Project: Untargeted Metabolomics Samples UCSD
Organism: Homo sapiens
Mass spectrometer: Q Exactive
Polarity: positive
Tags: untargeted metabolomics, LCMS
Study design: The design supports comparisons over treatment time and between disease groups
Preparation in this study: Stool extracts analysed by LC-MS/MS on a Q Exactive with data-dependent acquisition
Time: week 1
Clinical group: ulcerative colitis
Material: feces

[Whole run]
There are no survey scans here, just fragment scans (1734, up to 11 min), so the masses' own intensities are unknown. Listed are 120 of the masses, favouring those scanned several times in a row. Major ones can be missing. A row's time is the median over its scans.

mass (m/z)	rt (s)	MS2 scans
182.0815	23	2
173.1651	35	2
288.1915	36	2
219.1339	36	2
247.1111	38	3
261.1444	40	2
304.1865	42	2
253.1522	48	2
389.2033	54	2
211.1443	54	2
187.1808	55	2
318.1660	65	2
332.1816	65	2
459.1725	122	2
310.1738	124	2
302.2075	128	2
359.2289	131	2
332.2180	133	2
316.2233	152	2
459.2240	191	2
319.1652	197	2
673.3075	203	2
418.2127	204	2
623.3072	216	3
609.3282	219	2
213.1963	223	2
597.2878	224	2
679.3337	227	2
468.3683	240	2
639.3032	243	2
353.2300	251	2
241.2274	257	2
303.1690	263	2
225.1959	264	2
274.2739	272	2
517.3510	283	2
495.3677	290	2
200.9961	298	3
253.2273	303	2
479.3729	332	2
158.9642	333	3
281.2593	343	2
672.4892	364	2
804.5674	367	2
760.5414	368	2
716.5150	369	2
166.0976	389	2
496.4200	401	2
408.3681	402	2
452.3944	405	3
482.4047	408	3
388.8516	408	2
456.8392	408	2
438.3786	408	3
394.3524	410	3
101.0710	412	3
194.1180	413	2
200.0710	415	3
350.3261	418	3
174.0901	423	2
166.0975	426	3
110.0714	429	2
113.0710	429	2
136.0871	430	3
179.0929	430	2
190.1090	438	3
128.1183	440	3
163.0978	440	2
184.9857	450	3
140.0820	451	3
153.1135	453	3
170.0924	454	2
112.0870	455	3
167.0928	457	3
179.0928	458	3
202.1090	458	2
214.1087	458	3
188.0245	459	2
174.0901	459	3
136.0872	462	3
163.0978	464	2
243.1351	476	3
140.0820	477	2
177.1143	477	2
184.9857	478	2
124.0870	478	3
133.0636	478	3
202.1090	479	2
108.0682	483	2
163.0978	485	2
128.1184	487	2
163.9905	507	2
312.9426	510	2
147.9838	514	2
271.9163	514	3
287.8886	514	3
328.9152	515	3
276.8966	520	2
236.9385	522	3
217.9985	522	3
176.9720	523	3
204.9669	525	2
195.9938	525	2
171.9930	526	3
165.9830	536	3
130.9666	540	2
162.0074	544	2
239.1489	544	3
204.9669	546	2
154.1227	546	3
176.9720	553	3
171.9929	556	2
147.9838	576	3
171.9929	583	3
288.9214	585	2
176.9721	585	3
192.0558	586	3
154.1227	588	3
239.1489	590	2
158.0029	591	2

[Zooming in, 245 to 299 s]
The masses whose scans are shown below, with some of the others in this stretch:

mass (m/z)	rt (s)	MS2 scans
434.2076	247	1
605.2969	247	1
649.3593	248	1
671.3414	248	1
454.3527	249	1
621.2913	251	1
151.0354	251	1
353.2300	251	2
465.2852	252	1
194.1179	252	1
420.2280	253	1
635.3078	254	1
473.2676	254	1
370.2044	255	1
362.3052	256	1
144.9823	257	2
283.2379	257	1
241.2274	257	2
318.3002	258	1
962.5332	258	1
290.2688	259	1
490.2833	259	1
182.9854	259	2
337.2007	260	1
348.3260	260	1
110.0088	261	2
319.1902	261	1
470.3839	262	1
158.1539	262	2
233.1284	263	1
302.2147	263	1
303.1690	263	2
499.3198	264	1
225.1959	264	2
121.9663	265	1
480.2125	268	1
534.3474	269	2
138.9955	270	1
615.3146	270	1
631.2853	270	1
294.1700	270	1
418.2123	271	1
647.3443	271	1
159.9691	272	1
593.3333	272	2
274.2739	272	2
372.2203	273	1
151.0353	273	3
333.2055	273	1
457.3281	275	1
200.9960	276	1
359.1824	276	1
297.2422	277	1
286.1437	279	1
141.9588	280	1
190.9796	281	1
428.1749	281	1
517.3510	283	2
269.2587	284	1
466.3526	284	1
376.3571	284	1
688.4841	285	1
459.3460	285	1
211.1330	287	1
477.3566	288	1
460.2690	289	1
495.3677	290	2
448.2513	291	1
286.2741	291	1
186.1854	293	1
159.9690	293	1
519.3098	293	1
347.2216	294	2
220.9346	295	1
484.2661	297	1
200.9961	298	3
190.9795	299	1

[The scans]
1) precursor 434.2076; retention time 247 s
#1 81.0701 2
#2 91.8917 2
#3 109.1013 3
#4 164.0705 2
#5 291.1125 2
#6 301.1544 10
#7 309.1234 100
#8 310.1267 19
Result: Ranked ion formulas (unconfirmed): C25H28N3O4+ 0.31.

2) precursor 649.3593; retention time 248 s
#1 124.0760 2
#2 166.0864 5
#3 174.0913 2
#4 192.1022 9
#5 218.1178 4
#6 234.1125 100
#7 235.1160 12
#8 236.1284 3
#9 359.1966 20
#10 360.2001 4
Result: Fragments with one fitting formula: 166.0864 C9H12NO2+. Ranked ion formulas (unconfirmed): C36H49N4O7+ 0.09.

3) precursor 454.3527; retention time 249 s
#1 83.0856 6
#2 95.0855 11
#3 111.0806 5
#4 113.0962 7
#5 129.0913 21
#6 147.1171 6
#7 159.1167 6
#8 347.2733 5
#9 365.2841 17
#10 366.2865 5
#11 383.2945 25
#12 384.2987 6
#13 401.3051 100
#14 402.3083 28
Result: Ion C26H48NO5+, likely [M+NH4]+ of C26H44O5; structure open. Likely class: Steroids and steroid derivatives.
Assigned peaks:
  m/z 83.0856 C6H11+
  m/z 95.0855 C7H11+
  m/z 111.0806 C7H11O+
  m/z 113.0962 C7H13O+
  m/z 129.0913 C7H13O2+
  m/z 147.1171 C11H15+
  m/z 159.1167 C12H15+
  m/z 365.2841 C26H37O+
  m/z 383.2945 C26H39O2+
  m/z 401.3051 C26H41O3+ loss of 2 H2O + NH3

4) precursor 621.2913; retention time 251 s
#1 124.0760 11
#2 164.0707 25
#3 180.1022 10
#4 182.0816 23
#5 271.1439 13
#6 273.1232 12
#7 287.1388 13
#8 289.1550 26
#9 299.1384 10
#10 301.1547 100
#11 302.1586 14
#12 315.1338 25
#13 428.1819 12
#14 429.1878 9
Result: Ion C33H41N4O8+, likely [M+H]+ of C33H40N4O8; structure open. Likely class: Tetrapyrroles and derivatives.
Assigned peaks:
  m/z 124.0760 C7H10NO+
  m/z 164.0707 C9H10NO2+
  m/z 180.1022 C10H14NO2+
  m/z 182.0816 C9H12NO3+
  m/z 271.1439 C16H19N2O2+
  m/z 273.1232 C15H17N2O3+
  m/z 287.1388 C16H19N2O3+
  m/z 289.1550 C16H21N2O3+
  m/z 299.1384 C17H19N2O3+
  m/z 301.1547 C17H21N2O3+
  m/z 315.1338 C17H19N2O4+
  m/z 428.1819 C22H26N3O6+

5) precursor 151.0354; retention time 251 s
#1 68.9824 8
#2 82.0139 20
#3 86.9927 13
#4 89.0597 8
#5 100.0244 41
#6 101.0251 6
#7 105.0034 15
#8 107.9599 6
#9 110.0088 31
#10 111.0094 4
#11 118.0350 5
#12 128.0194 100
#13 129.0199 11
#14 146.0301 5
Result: Probably not a sample metabolite as such: magnesium adduct ion, MgC5H7N2O2+.

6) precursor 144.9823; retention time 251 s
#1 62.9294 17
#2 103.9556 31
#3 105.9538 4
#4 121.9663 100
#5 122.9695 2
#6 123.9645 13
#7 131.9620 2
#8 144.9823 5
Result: Likely inorganic or metal-containing ion.

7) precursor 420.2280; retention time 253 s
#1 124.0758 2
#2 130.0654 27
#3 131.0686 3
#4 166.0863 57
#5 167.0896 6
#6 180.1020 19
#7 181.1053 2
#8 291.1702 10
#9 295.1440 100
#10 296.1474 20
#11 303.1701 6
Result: Tentative composition C25H30N3O3+.
Assigned peaks:
  m/z 130.0654 C9H8N+
  m/z 166.0863 C9H12NO2+
  m/z 180.1020 C10H14NO2+
  m/z 291.1702 C16H23N2O3+
  m/z 295.1440 C18H19N2O2+
  m/z 303.1701 C17H23N2O3+

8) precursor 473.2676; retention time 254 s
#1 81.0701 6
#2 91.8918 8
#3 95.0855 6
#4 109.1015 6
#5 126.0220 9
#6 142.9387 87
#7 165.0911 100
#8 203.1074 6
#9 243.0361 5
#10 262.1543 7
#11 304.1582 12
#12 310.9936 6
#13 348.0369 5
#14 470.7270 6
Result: Fragments with one fitting formula: 109.1015 C8H13+, 95.0855 C7H11+, 81.0701 C6H9+.

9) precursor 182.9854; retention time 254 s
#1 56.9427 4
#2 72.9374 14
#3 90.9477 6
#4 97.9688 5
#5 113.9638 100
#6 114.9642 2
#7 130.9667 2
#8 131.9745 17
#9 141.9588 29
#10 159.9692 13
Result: Likely inorganic or metal-containing ion.

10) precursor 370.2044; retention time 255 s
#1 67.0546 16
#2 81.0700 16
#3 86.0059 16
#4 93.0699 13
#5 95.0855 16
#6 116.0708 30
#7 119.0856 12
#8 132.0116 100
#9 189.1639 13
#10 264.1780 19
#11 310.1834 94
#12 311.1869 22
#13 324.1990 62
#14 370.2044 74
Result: Ion C19H32NO4S+, likely [M+H]+ of C19H31NO4S; structure open. Likely class: Carboxylic acids and derivatives.
Assigned peaks:
  m/z 67.0546 C5H7+
  m/z 81.0700 C6H9+
  m/z 86.0059 C3H4NS+
  m/z 93.0699 C7H9+
  m/z 95.0855 C7H11+
  m/z 116.0708 C5H10NO2+
  m/z 119.0856 C9H11+
  m/z 132.0116 C4H6NO2S+
  m/z 189.1639 C14H21+
  m/z 264.1780 C16H26NS+
  m/z 310.1834 C17H28NO2S+ loss of C2H4O2
  m/z 324.1990 C18H30NO2S+ loss of CH2O2
  m/z 370.2044 precursor

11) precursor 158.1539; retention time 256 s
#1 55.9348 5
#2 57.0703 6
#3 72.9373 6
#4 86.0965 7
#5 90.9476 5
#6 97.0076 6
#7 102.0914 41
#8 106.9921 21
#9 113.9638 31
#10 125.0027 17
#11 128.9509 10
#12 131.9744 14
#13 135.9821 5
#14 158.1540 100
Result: The ion is C9H20NO+.

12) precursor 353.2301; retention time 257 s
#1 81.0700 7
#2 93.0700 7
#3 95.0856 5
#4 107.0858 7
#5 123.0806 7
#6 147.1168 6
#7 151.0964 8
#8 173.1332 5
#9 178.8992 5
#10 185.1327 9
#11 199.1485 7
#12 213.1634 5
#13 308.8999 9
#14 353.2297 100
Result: Tentative composition C18H34NaO5+. A better scan would help confirm this.
Assigned peaks:
  m/z 81.0700 C6H9+
  m/z 93.0700 C7H9+
  m/z 95.0856 C7H11+
  m/z 107.0858 C8H11+
  m/z 123.0806 C8H11O+
  m/z 147.1168 C11H15+
  m/z 151.0964 C6H15O4+
  m/z 173.1332 C13H17+
  m/z 185.1327 C14H17+
  m/z 199.1485 C15H19+
  m/z 213.1634 C16H21+
  m/z 353.2297 precursor

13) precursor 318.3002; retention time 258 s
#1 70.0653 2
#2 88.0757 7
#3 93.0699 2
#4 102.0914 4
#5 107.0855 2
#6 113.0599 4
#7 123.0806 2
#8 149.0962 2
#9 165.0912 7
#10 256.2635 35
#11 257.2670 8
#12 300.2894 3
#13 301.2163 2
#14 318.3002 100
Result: The ion is C18H40NO3+.
Assigned peaks:
  m/z 70.0653 C4H8N+
  m/z 88.0757 C4H10NO+
  m/z 93.0699 C7H9+
  m/z 102.0914 C5H12NO+
  m/z 107.0855 C8H11+
  m/z 113.0599 C6H9O2+
  m/z 123.0806 C8H11O+
  m/z 256.2635 C16H34NO+ loss of C2H6O2
  m/z 300.2894 C18H38NO2+ loss of H2O
  m/z 318.3002 precursor

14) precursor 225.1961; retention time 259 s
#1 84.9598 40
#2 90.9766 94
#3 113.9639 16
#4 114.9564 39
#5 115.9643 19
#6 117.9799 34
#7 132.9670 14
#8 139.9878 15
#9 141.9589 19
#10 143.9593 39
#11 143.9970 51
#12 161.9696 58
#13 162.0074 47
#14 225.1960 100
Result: Tentative composition C13H25N2O+. The call may need more than this one scan. Much of the strong signal is not assigned to this ion.

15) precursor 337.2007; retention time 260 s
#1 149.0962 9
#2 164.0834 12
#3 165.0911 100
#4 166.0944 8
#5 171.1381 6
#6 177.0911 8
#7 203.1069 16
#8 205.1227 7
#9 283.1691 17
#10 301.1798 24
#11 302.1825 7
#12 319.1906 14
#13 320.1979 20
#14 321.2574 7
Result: The ion is C19H29O5+.
Assigned peaks:
  m/z 149.0962 C10H13O+
  m/z 164.0834 C10H12O2+•
  m/z 165.0911 C10H13O2+
  m/z 171.1381 C10H19O2+
  m/z 177.0911 C11H13O2+
  m/z 203.1069 C13H15O2+
  m/z 205.1227 C13H17O2+
  m/z 283.1691 C19H23O2+ loss of 3 H2O
  m/z 301.1798 C19H25O3+ loss of 2 H2O
  m/z 319.1906 C19H27O4+ loss of H2O
  m/z 320.1979 C19H28O4+•

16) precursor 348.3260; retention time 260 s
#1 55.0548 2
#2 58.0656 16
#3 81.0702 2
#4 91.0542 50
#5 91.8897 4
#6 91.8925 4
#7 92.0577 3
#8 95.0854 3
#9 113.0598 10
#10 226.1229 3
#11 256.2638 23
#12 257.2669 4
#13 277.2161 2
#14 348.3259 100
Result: Ion C23H42NO+, likely [M]+ of C23H42NO; structure open. Likely class: Benzene and substituted derivatives.
Assigned peaks:
  m/z 55.0548 C4H7+
  m/z 58.0656 C3H8N+
  m/z 81.0702 C6H9+
  m/z 91.0542 C7H7+
  m/z 95.0854 C7H11+
  m/z 256.2638 C16H34NO+ loss of C7H8
  m/z 348.3259 precursor
Structure candidates for C23H42NO [M]+, most likely first:
  C[N+](C)(CCCCCCCCCCCCCCO)Cc1ccccc1 (in silico), p=20%
  other, p=80%

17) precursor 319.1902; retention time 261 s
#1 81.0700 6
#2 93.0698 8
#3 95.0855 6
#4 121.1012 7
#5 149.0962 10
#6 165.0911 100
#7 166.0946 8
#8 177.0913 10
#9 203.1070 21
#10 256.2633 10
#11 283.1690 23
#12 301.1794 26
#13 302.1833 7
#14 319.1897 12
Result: The ion is C19H27O4+.
Assigned peaks:
  m/z 81.0700 C6H9+
  m/z 93.0698 C7H9+
  m/z 95.0855 C7H11+
  m/z 121.1012 C9H13+
  m/z 149.0962 C10H13O+
  m/z 165.0911 C10H13O2+
  m/z 177.0913 C11H13O2+
  m/z 203.1070 C13H15O2+
  m/z 283.1690 C19H23O2+ loss of 2 H2O
  m/z 301.1794 C19H25O3+ loss of H2O
  m/z 319.1897 precursor

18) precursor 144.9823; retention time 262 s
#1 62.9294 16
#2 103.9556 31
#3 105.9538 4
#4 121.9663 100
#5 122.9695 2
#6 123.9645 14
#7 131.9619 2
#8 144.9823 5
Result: Likely inorganic or metal-containing ion.

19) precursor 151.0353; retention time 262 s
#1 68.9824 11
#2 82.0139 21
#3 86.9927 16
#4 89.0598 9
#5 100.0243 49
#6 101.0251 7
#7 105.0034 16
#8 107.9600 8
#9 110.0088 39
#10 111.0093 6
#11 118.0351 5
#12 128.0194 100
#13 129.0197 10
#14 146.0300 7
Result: Probably not a sample metabolite as such: magnesium adduct ion, MgC5H7N2O2+.

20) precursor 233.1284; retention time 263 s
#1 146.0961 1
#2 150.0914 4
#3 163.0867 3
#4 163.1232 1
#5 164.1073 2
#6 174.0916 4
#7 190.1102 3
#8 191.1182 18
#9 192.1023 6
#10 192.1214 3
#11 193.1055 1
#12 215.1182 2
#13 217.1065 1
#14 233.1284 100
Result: The ion is C13H17N2O2+.
Assigned peaks:
  m/z 146.0961 C10H12N+ loss of C3H5NO2
  m/z 150.0914 C9H12NO+ loss of C4H5NO
  m/z 163.0867 C9H11N2O+ loss of C4H6O
  m/z 163.1232 C10H15N2+ loss of C3H2O2
  m/z 164.1073 C10H14NO+ loss of C3H3NO
  m/z 174.0916 C11H12NO+ loss of C2H5NO
  m/z 190.1102 C11H14N2O+•
  m/z 191.1182 C11H15N2O+ loss of C2H2O
  m/z 192.1023 C11H14NO2+ loss of C2H3N
  m/z 215.1182 C13H15N2O+ loss of H2O
  m/z 233.1284 precursor

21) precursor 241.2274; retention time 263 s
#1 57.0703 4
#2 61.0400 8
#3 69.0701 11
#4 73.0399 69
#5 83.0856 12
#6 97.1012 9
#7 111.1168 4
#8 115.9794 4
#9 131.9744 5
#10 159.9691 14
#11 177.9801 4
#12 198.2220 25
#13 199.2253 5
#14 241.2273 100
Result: Ion C14H29N2O+, likely [M+H]+ of C14H28N2O; structure open.
Assigned peaks:
  m/z 57.0703 C4H9+
  m/z 69.0701 C5H9+
  m/z 73.0399 C2H5N2O+
  m/z 83.0856 C6H11+
  m/z 97.1012 C7H13+
  m/z 111.1168 C8H15+
  m/z 198.2220 C13H28N+ loss of HNCO
  m/z 241.2273 precursor
Structure candidates for C14H28N2O [M+H]+, most likely first:
  5,5-dipentyl-1,3-diazinan-2-one, CCCCCC1(CCCCC)CNC(=O)NC1, p=8%
  4-undecylimidazolidin-2-one, CCCCCCCCCCCC1CNC(=O)N1, p=8%
  other, p=84%

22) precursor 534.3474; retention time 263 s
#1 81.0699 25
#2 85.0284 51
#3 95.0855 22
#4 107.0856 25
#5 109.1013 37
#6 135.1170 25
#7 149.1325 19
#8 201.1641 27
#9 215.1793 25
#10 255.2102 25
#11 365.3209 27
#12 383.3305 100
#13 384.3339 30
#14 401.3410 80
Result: Ion C27H52NO7S+, likely [M+NH4]+ of C27H48O7S; structure open. A better scan would help confirm this.
Assigned peaks:
  m/z 81.0699 C6H9+
  m/z 85.0284 C4H5O2+
  m/z 95.0855 C7H11+
  m/z 107.0856 C8H11+
  m/z 109.1013 C8H13+
  m/z 135.1170 C10H15+
  m/z 149.1325 C11H17+
  m/z 201.1641 C15H21+
  m/z 215.1793 C16H23+
  m/z 255.2102 C19H27+

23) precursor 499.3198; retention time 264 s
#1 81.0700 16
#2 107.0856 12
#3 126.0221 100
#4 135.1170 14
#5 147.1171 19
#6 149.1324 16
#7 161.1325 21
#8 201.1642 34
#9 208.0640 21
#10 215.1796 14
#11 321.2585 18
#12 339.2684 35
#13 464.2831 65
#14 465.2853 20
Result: Tentative composition C26H47N2O5S+.
Assigned peaks:
  m/z 81.0700 C6H9+
  m/z 107.0856 C8H11+
  m/z 126.0221 C2H8NO3S+
  m/z 135.1170 C10H15+
  m/z 147.1171 C11H15+
  m/z 149.1324 C11H17+
  m/z 161.1325 C12H17+
  m/z 201.1642 C15H21+
  m/z 208.0640 C7H14NO4S+
  m/z 215.1796 C16H23+
  m/z 321.2585 C24H33+
  m/z 339.2684 C24H35O+
  m/z 464.2831 C26H42NO4S+ loss of H2O + NH3
Structure candidates, most likely first:
  CC(CCC(=O)NCCS(=O)(=O)O)C1CCC2C3CC=C4CC(O)CCC4(C)C3CCC12C as [M+NH4]+, p=9%
  CC(CCC(=O)NCCS(=O)(=O)O)C1CCC2C3C(O)CC4CC=CCC4(C)C3CCC12C as [M+NH4]+ (in silico), p=3%
  CC(CCC(=O)NCCS(=O)(=O)O)C1CCC2C3C(O)CC4CC(N)CCC4(C)C3CCC12C as [M+H]+, p=3%
  other, p=85%

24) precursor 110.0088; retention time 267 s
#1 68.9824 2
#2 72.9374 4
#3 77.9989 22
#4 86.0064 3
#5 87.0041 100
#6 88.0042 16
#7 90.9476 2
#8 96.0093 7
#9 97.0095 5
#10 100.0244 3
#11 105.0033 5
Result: Probably not a sample metabolite as such: magnesium adduct ion, MgC3H4NO2+.

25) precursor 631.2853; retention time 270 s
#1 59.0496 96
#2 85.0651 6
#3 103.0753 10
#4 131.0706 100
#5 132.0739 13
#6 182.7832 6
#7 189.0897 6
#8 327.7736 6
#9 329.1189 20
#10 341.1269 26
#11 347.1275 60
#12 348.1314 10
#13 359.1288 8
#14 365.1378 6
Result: Fragments with one fitting formula: 131.0706 C6H11O3+, 103.0753 C5H11O2+, 85.0651 C5H9O+, 59.0496 C3H7O+.

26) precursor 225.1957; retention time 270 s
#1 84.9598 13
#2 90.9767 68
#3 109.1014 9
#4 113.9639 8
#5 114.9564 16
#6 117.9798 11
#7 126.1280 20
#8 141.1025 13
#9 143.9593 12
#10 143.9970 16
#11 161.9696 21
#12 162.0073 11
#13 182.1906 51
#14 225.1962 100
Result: Mass differences fit HNCO to 182.1906. Fragments with one fitting formula: 141.1025 C7H13N2O+, 126.1280 C8H16N+, 109.1014 C8H13+.

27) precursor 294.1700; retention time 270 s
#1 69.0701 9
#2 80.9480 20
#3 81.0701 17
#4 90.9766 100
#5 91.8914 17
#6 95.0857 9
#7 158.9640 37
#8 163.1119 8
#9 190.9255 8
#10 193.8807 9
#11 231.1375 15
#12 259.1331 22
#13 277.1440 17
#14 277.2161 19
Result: Tentative composition C16H24NO4+. Much of the strong signal is not assigned to this ion.

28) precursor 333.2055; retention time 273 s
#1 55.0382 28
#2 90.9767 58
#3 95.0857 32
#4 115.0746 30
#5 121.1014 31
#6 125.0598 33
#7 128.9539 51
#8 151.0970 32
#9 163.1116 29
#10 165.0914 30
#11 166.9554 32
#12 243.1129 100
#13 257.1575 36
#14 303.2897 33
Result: Tentative composition C20H29O4+. A better scan would help confirm this.

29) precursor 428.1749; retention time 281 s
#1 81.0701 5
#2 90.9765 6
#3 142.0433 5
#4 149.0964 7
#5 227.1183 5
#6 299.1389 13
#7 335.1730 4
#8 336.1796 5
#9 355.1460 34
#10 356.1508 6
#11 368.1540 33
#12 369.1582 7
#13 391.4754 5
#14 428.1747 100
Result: Mass differences fit C2H4O2 to 368.1540. Fragments with one fitting formula: 149.0964 C10H13O+, 81.0701 C6H9+.

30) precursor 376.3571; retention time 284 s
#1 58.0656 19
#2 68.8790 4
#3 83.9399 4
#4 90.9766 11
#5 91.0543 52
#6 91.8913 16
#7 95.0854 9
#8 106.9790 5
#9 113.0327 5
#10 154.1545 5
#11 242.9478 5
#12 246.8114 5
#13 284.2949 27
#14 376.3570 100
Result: Ranked ion formulas (unconfirmed): C25H46NO+ 0.67. If right, neutral C25H45NO, [M+H]+. Under C25H46NO+: fragments: 284.2949 C18H38NO+, 95.0854 C7H11+, 91.0543 C7H7+, 58.0656 C3H8N+.

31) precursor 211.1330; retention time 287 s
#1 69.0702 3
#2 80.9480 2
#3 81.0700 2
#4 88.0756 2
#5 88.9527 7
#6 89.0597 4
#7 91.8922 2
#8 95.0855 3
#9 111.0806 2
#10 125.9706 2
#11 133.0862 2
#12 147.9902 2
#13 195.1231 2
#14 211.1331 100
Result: Ion C12H19O3+, likely [M+H]+ of C12H18O3; structure open.

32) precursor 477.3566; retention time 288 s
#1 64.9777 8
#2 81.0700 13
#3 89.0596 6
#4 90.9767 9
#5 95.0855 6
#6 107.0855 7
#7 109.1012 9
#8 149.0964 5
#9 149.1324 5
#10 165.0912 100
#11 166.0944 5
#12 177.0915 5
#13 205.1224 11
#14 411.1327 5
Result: Ion C29H49O5+, likely [M+H]+ of C29H48O5; structure open. Likely class: Prenol lipids.
Assigned peaks:
  m/z 81.0700 C6H9+
  m/z 95.0855 C7H11+
  m/z 107.0855 C8H11+
  m/z 109.1012 C8H13+
  m/z 149.0964 C10H13O+
  m/z 149.1324 C11H17+
  m/z 165.0912 C10H13O2+
  m/z 177.0915 C11H13O2+
  m/z 205.1224 C13H17O2+

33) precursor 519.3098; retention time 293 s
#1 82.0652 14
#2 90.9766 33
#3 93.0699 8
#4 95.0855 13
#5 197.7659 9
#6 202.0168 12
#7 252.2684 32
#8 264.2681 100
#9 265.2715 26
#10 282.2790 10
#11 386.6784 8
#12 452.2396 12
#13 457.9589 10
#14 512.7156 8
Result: Tentative composition C25H47N2O7S+.
Assigned peaks:
  m/z 82.0652 C5H8N+
  m/z 93.0699 C7H9+
  m/z 95.0855 C7H11+
  m/z 202.0168 C7H8NO4S+
  m/z 252.2684 C17H34N+
  m/z 264.2681 C18H34N+
  m/z 282.2790 C18H36NO+

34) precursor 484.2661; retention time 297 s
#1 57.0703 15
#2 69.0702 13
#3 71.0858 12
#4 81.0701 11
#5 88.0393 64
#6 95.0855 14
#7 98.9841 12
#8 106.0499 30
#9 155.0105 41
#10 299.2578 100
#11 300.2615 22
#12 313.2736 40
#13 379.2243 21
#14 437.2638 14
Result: Tentatively the lipid LPS 15:0 (C21H42NO9P, [M+H]+).
Assigned peaks:
  m/z 57.0703 C4H9+
  m/z 69.0702 C5H9+
  m/z 71.0858 C5H11+
  m/z 81.0701 C6H9+
  m/z 88.0393 C3H6NO2+
  m/z 95.0855 C7H11+
  m/z 98.9841 H4O4P+
  m/z 106.0499 C3H8NO3+
  m/z 155.0105 C3H8O5P+
  m/z 299.2578 C18H35O3+
  m/z 313.2736 C19H37O3+
  m/z 379.2243 C18H36O6P+

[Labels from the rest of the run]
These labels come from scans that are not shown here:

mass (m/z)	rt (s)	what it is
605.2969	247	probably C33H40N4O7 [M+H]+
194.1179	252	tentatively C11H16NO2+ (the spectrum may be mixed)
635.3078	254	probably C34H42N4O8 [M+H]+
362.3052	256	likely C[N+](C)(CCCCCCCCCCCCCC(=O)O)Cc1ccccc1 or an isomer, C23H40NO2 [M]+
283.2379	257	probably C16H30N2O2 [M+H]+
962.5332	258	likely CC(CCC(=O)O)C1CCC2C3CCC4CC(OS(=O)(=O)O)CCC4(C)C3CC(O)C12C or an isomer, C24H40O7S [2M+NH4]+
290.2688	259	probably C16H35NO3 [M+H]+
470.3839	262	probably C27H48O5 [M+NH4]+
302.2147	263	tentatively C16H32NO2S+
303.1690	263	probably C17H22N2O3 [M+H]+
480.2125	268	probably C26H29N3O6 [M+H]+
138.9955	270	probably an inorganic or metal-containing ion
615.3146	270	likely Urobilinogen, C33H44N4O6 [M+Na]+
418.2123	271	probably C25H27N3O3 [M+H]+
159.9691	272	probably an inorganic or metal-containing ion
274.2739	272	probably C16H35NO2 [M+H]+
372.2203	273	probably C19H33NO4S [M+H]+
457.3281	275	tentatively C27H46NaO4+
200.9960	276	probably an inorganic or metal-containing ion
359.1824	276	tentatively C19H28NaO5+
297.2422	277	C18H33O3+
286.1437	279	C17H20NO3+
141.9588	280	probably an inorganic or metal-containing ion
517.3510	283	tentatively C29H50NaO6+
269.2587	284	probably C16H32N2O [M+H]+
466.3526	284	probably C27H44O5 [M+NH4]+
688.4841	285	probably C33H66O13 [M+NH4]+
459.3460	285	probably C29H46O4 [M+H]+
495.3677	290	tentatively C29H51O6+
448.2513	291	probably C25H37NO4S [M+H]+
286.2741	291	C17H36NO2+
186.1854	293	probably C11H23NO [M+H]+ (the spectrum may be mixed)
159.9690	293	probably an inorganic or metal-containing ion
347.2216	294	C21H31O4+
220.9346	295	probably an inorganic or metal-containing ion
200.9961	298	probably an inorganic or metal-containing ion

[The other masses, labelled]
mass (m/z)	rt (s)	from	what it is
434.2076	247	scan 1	unlabelled
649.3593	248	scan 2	unlabelled
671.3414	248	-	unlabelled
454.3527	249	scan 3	probably C26H44O5 [M+NH4]+
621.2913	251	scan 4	probably C33H40N4O8 [M+H]+
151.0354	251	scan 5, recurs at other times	probably a magnesium adduct ion (perhaps background, or a peak's tail)
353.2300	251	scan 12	tentatively C18H34NaO5+
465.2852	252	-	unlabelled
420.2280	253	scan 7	tentatively C25H30N3O3+
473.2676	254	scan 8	unlabelled
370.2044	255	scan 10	probably C19H31NO4S [M+H]+
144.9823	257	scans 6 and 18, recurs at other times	probably an inorganic or metal-containing ion (perhaps background, or a peak's tail)
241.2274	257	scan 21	probably C14H28N2O [M+H]+
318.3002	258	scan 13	C18H40NO3+
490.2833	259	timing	probably [M+NH4]+ of the molecule that gives 962.5332 (C24H40O7S)
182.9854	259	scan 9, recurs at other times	probably an inorganic or metal-containing ion (perhaps background, or a peak's tail)
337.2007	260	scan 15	C19H29O5+
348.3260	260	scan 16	probably C23H42NO [M]+
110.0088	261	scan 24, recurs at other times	probably a magnesium adduct ion (perhaps background, or a peak's tail)
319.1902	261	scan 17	C19H27O4+
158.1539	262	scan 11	probably C9H20NO+
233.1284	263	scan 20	C13H17N2O2+
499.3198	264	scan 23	tentatively C26H47N2O5S+
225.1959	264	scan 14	tentatively C13H25N2O+ (the spectrum may be mixed)
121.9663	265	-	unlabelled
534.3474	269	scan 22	probably C27H48O7S [M+NH4]+
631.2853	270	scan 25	unlabelled
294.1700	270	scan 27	tentatively C16H24NO4+ (the spectrum may be mixed)
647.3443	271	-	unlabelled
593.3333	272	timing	probably [M+H]+ of the molecule that gives 615.3146 (likely Urobilinogen)
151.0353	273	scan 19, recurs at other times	probably a magnesium adduct ion (perhaps background, or a peak's tail)
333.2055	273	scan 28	tentatively C20H29O4+
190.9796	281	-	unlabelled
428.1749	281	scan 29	unlabelled
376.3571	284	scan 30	unlabelled
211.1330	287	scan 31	probably C12H18O3 [M+H]+
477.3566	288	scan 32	probably C29H48O5 [M+H]+
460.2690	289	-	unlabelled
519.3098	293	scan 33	tentatively C25H47N2O7S+
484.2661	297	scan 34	tentatively LPS 15:0, C21H42NO9P [M+H]+
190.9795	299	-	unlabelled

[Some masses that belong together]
- At 258 s, 2 masses probably come from one molecule, likely CC(CCC(=O)O)C1CCC2C3CCC4CC(OS(=O)(=O)O)CCC4(C)C3CC(O)C12C or an isomer (C24H40O7S): 962.5332 [2M+NH4]+ and 490.2833 [M+NH4]+.
- At 270 s, 2 masses probably come from one molecule, likely Urobilinogen (C33H44N4O6): 615.3146 [M+Na]+ and 593.3333 [M+H]+.